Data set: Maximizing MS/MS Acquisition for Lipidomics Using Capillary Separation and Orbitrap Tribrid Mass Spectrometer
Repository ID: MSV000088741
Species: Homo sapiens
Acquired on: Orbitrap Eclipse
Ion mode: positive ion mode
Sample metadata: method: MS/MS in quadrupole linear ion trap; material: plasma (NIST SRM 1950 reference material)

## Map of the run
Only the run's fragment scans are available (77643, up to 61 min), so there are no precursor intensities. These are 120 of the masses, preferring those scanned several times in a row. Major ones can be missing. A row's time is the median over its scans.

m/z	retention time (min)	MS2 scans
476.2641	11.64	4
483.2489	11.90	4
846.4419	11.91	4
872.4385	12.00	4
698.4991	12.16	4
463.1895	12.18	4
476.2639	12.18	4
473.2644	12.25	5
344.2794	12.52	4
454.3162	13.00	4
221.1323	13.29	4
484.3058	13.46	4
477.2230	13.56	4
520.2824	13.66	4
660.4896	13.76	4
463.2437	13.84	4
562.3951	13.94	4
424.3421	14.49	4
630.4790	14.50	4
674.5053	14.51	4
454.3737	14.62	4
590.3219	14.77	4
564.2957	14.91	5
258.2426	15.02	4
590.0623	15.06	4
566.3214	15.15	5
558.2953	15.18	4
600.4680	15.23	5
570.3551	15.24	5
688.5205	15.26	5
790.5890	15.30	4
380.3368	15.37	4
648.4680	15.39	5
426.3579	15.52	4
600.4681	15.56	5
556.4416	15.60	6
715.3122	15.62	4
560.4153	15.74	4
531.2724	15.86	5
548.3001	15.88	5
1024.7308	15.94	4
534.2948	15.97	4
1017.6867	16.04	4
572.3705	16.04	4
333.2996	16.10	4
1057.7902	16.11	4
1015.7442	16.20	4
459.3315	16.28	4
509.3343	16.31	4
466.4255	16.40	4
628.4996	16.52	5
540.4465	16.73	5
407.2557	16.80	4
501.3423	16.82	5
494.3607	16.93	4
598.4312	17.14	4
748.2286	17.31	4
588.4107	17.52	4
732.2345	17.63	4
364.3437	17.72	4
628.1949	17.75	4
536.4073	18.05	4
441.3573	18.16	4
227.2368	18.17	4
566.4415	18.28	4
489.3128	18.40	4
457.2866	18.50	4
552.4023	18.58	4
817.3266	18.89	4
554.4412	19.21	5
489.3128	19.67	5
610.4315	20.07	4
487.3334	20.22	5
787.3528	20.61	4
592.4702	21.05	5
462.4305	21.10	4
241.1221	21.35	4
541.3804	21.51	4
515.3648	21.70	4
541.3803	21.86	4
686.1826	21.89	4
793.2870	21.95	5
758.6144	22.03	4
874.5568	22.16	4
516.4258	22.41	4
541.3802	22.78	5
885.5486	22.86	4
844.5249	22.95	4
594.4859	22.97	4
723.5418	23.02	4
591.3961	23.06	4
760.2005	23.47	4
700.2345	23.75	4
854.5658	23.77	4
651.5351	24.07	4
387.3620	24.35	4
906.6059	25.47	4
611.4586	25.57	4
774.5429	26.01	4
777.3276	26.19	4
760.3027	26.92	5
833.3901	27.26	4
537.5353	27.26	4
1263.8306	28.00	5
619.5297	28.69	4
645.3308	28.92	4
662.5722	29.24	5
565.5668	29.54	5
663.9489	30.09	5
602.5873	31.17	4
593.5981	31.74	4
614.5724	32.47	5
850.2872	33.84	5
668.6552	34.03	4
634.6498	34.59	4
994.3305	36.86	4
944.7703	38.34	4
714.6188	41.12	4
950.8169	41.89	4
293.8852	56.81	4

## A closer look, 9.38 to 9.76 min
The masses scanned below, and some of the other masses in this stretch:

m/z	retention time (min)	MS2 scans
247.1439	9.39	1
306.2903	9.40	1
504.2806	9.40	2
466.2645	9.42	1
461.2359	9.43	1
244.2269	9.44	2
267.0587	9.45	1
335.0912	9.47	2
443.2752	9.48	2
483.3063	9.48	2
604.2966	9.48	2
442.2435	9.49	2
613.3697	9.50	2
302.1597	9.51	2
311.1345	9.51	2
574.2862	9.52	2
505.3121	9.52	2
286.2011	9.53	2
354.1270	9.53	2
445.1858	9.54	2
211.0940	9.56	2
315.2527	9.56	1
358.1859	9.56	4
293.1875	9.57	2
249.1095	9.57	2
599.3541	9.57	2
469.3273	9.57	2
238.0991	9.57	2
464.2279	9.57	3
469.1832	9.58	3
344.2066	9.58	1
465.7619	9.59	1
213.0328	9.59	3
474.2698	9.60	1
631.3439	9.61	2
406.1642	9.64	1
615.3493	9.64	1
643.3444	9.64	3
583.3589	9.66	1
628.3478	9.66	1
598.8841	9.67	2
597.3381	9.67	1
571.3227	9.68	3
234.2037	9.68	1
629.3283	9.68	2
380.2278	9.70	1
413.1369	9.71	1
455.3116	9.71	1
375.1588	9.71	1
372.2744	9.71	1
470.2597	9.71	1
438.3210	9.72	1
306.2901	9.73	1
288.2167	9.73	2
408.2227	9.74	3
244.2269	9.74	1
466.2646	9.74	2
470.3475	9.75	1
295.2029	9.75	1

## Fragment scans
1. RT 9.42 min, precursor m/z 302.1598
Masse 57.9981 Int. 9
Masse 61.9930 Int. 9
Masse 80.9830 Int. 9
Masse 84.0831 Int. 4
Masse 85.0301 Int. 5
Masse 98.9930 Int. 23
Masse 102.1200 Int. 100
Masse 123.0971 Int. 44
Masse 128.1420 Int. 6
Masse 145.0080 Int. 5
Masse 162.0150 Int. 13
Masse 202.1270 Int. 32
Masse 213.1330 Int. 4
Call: Ion formula C14H24NO6+; adduct and structure open. This scan alone may not settle the call. Some main peaks are unassigned, so the spectrum may be mixed.

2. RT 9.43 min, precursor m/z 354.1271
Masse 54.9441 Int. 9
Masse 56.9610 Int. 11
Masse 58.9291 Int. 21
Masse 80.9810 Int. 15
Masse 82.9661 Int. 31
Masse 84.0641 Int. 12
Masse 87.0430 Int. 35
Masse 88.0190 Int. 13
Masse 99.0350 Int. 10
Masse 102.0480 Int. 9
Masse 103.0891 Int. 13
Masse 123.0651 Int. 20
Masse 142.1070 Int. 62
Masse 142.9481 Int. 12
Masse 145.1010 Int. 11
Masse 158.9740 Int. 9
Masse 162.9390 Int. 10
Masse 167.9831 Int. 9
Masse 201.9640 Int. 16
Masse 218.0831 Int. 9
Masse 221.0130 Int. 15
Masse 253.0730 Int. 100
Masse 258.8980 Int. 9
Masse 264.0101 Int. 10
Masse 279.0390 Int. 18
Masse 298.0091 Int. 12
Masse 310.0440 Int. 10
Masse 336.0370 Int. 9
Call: Formula: undetermined. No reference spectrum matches.

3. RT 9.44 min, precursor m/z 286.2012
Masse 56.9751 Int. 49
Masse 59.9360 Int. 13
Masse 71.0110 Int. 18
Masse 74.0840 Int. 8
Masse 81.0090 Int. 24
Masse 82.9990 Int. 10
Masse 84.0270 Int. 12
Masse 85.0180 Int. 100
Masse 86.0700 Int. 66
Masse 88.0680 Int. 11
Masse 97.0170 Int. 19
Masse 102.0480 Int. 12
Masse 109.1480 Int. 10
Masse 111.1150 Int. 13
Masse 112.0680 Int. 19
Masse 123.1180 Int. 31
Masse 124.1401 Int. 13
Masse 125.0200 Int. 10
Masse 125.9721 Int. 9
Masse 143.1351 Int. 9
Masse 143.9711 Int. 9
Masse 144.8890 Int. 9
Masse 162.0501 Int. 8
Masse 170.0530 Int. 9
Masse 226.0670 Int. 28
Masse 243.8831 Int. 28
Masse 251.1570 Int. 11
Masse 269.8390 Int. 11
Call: Tentative composition C15H28NO4+. This scan alone may not settle the call. Some main peaks are unassigned, so the spectrum may be mixed.

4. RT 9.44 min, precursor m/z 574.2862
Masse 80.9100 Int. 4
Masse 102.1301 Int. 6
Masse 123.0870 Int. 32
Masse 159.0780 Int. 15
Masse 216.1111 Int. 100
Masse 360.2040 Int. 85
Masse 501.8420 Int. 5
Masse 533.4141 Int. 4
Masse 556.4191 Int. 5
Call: Tentative composition C27H44NO12+. This scan alone may not settle the call.

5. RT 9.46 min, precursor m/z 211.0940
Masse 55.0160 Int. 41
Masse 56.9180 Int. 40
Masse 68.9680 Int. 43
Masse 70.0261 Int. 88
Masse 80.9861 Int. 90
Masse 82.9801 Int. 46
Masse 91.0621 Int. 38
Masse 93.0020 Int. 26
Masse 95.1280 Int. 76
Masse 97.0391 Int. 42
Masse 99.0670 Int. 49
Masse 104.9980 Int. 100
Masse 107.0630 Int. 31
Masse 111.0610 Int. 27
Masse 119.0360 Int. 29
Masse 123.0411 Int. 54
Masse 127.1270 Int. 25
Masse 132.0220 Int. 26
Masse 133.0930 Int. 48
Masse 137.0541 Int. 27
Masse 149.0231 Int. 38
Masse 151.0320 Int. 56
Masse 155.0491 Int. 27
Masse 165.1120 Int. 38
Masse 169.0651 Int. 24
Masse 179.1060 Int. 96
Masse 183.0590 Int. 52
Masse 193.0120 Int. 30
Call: Formula: undetermined. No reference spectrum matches.

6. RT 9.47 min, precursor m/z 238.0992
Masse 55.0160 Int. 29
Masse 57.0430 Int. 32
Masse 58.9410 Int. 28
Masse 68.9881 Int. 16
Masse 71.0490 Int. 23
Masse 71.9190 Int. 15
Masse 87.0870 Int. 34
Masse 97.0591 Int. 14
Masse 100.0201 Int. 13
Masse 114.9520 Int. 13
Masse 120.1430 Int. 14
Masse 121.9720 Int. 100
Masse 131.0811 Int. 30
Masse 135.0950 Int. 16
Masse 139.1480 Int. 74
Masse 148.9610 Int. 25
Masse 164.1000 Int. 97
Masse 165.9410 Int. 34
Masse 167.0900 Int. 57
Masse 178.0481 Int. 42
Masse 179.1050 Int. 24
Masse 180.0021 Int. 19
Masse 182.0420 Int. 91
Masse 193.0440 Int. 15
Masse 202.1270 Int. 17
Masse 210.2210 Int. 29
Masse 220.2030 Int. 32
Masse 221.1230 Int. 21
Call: Formula: undetermined. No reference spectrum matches.

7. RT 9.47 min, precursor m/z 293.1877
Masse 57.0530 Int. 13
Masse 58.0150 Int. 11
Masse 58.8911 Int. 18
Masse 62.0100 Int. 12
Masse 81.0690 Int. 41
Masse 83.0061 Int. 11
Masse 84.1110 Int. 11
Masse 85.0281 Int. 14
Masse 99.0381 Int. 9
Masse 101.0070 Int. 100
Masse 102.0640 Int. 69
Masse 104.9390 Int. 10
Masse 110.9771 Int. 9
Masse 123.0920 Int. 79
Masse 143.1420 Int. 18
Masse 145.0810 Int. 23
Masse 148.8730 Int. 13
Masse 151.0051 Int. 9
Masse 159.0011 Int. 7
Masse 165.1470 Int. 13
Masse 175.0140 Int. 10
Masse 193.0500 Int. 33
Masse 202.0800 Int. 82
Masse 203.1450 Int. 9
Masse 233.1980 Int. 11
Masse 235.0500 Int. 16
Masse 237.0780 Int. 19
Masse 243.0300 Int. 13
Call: Formula: undetermined. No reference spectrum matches.

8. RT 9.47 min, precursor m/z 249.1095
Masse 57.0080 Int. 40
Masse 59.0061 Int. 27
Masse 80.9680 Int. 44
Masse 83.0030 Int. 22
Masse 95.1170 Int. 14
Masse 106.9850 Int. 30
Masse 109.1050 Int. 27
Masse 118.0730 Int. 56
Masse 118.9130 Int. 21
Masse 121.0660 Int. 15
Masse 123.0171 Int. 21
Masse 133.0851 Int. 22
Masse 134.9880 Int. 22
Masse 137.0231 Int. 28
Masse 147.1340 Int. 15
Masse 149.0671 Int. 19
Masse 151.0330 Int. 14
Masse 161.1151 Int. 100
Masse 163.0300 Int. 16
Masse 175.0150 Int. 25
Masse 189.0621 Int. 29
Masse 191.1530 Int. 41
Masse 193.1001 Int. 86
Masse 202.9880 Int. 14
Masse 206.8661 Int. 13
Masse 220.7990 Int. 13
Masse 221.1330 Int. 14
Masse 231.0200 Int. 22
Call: Tentative composition C12H18NaO4+. This ion alone may not settle the call.

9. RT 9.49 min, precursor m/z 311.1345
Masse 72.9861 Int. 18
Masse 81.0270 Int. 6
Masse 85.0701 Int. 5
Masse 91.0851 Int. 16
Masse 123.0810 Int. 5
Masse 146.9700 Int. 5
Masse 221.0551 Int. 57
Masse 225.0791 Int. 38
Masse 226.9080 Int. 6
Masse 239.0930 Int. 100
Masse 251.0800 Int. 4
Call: Likely siloxane background ion. This scan alone may not settle the call.

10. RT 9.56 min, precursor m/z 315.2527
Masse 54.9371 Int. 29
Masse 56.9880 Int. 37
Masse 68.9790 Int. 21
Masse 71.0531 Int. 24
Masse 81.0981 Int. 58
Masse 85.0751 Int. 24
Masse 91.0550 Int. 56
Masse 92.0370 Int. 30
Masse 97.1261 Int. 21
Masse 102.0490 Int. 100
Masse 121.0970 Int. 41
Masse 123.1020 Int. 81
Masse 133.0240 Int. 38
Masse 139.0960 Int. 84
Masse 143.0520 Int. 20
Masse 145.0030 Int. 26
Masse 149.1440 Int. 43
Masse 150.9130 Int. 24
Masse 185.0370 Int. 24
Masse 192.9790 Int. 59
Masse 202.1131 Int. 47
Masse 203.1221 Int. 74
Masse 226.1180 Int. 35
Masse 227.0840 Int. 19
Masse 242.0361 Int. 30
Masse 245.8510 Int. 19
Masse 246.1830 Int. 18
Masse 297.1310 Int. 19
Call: Tentative composition C18H35O4+. This scan alone may not settle the call. Some main peaks are unassigned, so the spectrum may be mixed.

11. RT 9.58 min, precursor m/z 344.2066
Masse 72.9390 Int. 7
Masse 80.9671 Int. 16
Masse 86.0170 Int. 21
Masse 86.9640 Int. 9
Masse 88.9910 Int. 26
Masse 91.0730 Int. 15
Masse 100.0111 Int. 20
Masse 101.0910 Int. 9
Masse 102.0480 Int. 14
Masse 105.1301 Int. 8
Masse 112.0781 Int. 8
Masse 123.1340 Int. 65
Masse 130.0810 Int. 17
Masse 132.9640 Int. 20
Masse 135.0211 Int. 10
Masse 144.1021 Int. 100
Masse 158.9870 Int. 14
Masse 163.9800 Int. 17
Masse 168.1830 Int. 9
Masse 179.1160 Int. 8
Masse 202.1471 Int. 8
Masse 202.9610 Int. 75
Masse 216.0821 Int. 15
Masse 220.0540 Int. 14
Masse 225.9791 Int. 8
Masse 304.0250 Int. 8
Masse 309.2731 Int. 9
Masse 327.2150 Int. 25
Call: Tentative composition C17H30NO6+. Some main peaks are unassigned, so the spectrum may be mixed.

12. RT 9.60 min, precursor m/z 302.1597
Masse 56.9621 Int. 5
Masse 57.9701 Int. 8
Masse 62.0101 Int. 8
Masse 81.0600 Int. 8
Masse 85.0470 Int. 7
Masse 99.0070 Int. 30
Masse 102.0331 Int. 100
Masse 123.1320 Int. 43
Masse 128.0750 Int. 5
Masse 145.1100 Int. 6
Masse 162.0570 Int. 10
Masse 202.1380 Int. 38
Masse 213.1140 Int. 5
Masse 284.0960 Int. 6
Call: Ion formula C14H24NO6+; adduct and structure open. This scan alone may not settle the call.
Assigned peaks: m/z 99.0070 C4H3O3+ | m/z 102.0331 C7H4N+

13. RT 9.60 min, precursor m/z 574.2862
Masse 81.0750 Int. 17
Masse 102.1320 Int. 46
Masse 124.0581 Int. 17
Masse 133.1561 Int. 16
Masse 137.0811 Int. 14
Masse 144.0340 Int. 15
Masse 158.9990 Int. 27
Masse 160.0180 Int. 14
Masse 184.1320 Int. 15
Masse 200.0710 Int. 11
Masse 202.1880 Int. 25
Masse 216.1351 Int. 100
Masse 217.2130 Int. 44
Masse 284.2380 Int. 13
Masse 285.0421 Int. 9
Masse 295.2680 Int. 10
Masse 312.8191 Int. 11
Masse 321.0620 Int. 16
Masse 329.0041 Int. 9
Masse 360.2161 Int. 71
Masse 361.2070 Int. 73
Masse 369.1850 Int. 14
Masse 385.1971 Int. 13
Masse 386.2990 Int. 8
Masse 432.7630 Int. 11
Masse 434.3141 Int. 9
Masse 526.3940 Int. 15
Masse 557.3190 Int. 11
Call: Tentative composition C27H44NO12+. This scan alone may not settle the call.

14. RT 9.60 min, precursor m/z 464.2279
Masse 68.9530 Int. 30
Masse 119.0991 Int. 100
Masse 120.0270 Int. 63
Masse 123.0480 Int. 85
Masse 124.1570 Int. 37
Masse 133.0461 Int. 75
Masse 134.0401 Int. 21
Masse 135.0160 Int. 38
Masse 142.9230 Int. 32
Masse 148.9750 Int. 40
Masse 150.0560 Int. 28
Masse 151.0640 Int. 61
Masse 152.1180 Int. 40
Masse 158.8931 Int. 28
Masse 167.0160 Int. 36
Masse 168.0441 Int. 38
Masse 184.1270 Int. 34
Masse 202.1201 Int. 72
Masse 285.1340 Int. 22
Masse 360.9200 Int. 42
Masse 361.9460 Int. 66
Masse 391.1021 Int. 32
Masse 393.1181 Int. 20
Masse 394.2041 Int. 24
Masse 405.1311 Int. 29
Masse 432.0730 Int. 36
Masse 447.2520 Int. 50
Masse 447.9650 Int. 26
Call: Ion formula C24H34NO8+; adduct and structure open. This scan alone may not settle the call. Some main peaks are unassigned, so the spectrum may be mixed.

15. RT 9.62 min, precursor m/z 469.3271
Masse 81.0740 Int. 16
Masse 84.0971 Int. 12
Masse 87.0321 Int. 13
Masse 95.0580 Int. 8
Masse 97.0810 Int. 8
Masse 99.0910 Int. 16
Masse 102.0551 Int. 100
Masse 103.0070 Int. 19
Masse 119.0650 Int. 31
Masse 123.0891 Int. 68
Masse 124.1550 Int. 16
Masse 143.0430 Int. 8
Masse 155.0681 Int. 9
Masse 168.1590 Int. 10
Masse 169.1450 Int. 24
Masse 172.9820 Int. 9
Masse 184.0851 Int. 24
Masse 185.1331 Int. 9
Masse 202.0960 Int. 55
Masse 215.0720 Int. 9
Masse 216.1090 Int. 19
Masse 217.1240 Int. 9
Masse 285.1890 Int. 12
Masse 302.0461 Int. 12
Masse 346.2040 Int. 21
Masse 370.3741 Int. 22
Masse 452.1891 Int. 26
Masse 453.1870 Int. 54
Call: Formula: undetermined. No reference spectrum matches.

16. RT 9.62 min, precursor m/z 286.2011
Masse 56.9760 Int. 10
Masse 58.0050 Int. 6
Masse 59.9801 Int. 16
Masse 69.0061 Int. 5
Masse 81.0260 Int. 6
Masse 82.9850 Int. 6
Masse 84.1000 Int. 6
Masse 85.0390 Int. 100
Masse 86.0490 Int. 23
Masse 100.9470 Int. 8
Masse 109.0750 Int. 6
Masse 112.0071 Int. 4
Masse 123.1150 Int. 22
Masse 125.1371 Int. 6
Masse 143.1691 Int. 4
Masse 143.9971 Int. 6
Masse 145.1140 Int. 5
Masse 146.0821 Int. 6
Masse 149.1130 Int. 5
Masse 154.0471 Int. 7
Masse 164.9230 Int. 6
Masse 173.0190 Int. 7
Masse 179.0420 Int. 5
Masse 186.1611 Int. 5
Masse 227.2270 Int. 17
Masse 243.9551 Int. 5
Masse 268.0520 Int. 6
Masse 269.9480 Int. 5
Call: Ion formula C15H28NO4+; adduct and structure open. This scan alone may not settle the call. Some main peaks are unassigned, so the spectrum may be mixed.

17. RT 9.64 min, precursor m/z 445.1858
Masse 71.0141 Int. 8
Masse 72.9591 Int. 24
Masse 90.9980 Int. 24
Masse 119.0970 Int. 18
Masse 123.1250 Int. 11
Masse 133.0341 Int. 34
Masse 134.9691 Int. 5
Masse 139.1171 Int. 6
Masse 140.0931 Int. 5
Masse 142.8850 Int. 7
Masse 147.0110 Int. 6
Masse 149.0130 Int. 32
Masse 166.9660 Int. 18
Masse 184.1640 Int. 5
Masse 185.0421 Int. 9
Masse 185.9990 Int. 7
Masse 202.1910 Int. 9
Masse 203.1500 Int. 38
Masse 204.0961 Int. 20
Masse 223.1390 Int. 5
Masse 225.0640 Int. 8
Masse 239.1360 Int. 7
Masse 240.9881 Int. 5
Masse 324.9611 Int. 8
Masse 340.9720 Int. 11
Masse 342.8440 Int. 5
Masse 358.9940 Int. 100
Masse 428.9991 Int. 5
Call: Likely siloxane background ion. This scan alone may not settle the call.

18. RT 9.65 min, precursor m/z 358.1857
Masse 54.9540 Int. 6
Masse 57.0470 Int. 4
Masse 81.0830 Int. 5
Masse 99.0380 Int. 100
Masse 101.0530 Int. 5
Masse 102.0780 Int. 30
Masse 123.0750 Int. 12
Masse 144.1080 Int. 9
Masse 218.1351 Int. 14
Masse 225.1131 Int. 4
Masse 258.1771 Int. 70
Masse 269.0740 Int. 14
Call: Ion formula C17H28NO7+; adduct and structure open. This scan alone may not settle the call. Some main peaks are unassigned, so the spectrum may be mixed.

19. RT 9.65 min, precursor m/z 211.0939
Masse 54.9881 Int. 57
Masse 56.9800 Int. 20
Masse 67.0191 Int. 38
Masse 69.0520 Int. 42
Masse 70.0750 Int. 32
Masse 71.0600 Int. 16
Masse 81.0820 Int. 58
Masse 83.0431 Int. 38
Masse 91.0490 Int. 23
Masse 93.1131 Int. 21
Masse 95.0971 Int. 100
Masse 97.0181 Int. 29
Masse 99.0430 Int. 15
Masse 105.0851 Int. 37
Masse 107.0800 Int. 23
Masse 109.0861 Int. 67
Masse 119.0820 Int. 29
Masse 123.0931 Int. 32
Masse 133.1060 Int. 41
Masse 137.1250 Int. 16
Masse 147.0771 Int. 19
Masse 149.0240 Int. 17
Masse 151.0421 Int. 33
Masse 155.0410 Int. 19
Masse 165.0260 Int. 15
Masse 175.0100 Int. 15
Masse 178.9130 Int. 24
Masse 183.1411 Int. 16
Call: Ion formula C9H16NaO4+; adduct and structure open. This scan alone may not settle the call. Some main peaks are unassigned, so the spectrum may be mixed.

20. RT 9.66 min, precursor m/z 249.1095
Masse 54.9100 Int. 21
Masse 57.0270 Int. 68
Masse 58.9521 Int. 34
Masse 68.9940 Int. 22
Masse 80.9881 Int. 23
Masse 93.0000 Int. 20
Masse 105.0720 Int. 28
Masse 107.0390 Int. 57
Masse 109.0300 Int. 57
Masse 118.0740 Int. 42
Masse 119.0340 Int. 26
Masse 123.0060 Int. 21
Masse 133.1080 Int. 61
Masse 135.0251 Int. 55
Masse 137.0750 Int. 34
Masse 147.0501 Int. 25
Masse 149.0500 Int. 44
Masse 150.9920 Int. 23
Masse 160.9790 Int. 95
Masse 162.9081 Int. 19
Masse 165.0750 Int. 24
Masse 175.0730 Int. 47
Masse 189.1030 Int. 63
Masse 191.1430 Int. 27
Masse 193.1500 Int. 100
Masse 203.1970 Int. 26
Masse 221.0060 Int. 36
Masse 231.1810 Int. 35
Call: Ion formula C12H18NaO4+; adduct and structure open. This ion alone may not settle the call. Some main peaks are unassigned, so the spectrum may be mixed.

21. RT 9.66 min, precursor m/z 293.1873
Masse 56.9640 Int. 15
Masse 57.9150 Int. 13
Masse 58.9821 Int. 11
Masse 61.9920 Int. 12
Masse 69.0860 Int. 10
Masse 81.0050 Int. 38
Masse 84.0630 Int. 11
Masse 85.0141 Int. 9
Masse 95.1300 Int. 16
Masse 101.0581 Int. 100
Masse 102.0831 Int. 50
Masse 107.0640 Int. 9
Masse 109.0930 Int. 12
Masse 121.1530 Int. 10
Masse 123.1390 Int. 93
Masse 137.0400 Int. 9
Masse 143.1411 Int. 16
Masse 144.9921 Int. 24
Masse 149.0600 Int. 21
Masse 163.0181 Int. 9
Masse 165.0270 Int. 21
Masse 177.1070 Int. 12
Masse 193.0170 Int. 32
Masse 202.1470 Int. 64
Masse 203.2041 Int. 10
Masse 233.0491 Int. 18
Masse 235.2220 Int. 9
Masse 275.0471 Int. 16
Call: Formula: undetermined. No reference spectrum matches.

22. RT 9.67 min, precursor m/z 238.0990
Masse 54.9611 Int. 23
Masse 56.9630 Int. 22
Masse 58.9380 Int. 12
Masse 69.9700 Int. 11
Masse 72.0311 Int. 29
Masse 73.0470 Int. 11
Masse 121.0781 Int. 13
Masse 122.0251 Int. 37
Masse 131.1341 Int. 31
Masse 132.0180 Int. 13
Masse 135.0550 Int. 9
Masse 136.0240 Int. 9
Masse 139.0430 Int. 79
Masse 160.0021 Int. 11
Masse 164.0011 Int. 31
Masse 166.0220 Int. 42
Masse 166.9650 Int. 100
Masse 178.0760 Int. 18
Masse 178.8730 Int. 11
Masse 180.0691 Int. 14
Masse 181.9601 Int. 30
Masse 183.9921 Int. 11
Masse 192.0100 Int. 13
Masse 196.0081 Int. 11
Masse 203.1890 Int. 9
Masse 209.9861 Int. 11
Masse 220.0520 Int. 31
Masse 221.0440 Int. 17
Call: Formula: undetermined. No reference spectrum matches.

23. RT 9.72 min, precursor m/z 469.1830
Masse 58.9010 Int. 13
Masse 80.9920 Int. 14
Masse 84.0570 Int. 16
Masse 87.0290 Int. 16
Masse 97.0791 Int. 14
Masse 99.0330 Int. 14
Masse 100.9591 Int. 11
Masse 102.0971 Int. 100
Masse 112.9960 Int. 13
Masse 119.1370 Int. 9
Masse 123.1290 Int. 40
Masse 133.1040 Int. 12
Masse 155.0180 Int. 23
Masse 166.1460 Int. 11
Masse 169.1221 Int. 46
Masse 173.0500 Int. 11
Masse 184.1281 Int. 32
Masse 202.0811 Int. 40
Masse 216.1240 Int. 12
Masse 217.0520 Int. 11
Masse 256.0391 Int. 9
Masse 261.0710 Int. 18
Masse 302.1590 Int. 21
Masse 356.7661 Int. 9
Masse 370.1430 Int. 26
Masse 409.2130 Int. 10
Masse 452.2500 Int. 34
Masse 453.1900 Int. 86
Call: Tentative composition C24H30NaO8+. This scan alone may not settle the call. Some main peaks are unassigned, so the spectrum may be mixed.

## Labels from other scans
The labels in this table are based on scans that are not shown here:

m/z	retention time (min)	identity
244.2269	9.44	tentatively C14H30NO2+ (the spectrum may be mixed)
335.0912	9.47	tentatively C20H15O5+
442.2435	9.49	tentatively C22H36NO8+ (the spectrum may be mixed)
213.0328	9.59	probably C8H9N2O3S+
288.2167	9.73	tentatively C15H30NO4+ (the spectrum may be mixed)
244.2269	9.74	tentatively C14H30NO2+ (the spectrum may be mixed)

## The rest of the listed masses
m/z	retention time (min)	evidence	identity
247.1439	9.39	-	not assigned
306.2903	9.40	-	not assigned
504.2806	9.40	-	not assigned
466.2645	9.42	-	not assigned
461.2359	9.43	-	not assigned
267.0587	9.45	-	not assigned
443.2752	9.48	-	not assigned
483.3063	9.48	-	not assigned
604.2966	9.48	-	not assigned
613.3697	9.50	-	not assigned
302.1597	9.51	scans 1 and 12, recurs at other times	probably C14H24NO6+ (the spectrum may be mixed) (perhaps background, or a peak's tail)
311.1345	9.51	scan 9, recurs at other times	probably a siloxane background ion (perhaps background, or a peak's tail)
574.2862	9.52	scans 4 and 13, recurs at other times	tentatively C27H44NO12+ (perhaps background, or a peak's tail)
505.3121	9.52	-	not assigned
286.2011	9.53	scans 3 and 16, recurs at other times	tentatively C15H28NO4+ (the spectrum may be mixed) (perhaps background, or a peak's tail)
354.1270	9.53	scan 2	not assigned
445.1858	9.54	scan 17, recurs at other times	probably a siloxane background ion (perhaps background, or a peak's tail)
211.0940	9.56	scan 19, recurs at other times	probably C9H16NaO4+ (the spectrum may be mixed) (perhaps background, or a peak's tail)
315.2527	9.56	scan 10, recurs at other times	tentatively C18H35O4+ (the spectrum may be mixed) (perhaps background, or a peak's tail)
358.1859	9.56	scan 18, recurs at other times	probably C17H28NO7+ (the spectrum may be mixed) (perhaps background, or a peak's tail)
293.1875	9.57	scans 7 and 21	not assigned
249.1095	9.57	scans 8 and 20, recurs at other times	tentatively C12H18NaO4+ (perhaps background, or a peak's tail)
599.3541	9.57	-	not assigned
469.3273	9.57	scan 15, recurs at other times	not assigned (perhaps background, or a peak's tail)
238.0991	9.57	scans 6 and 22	not assigned
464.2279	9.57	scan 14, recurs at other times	probably C24H34NO8+ (the spectrum may be mixed) (perhaps background, or a peak's tail)
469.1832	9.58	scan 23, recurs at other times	tentatively C24H30NaO8+ (the spectrum may be mixed) (perhaps background, or a peak's tail)
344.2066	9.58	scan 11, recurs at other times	tentatively C17H30NO6+ (the spectrum may be mixed) (perhaps background, or a peak's tail)
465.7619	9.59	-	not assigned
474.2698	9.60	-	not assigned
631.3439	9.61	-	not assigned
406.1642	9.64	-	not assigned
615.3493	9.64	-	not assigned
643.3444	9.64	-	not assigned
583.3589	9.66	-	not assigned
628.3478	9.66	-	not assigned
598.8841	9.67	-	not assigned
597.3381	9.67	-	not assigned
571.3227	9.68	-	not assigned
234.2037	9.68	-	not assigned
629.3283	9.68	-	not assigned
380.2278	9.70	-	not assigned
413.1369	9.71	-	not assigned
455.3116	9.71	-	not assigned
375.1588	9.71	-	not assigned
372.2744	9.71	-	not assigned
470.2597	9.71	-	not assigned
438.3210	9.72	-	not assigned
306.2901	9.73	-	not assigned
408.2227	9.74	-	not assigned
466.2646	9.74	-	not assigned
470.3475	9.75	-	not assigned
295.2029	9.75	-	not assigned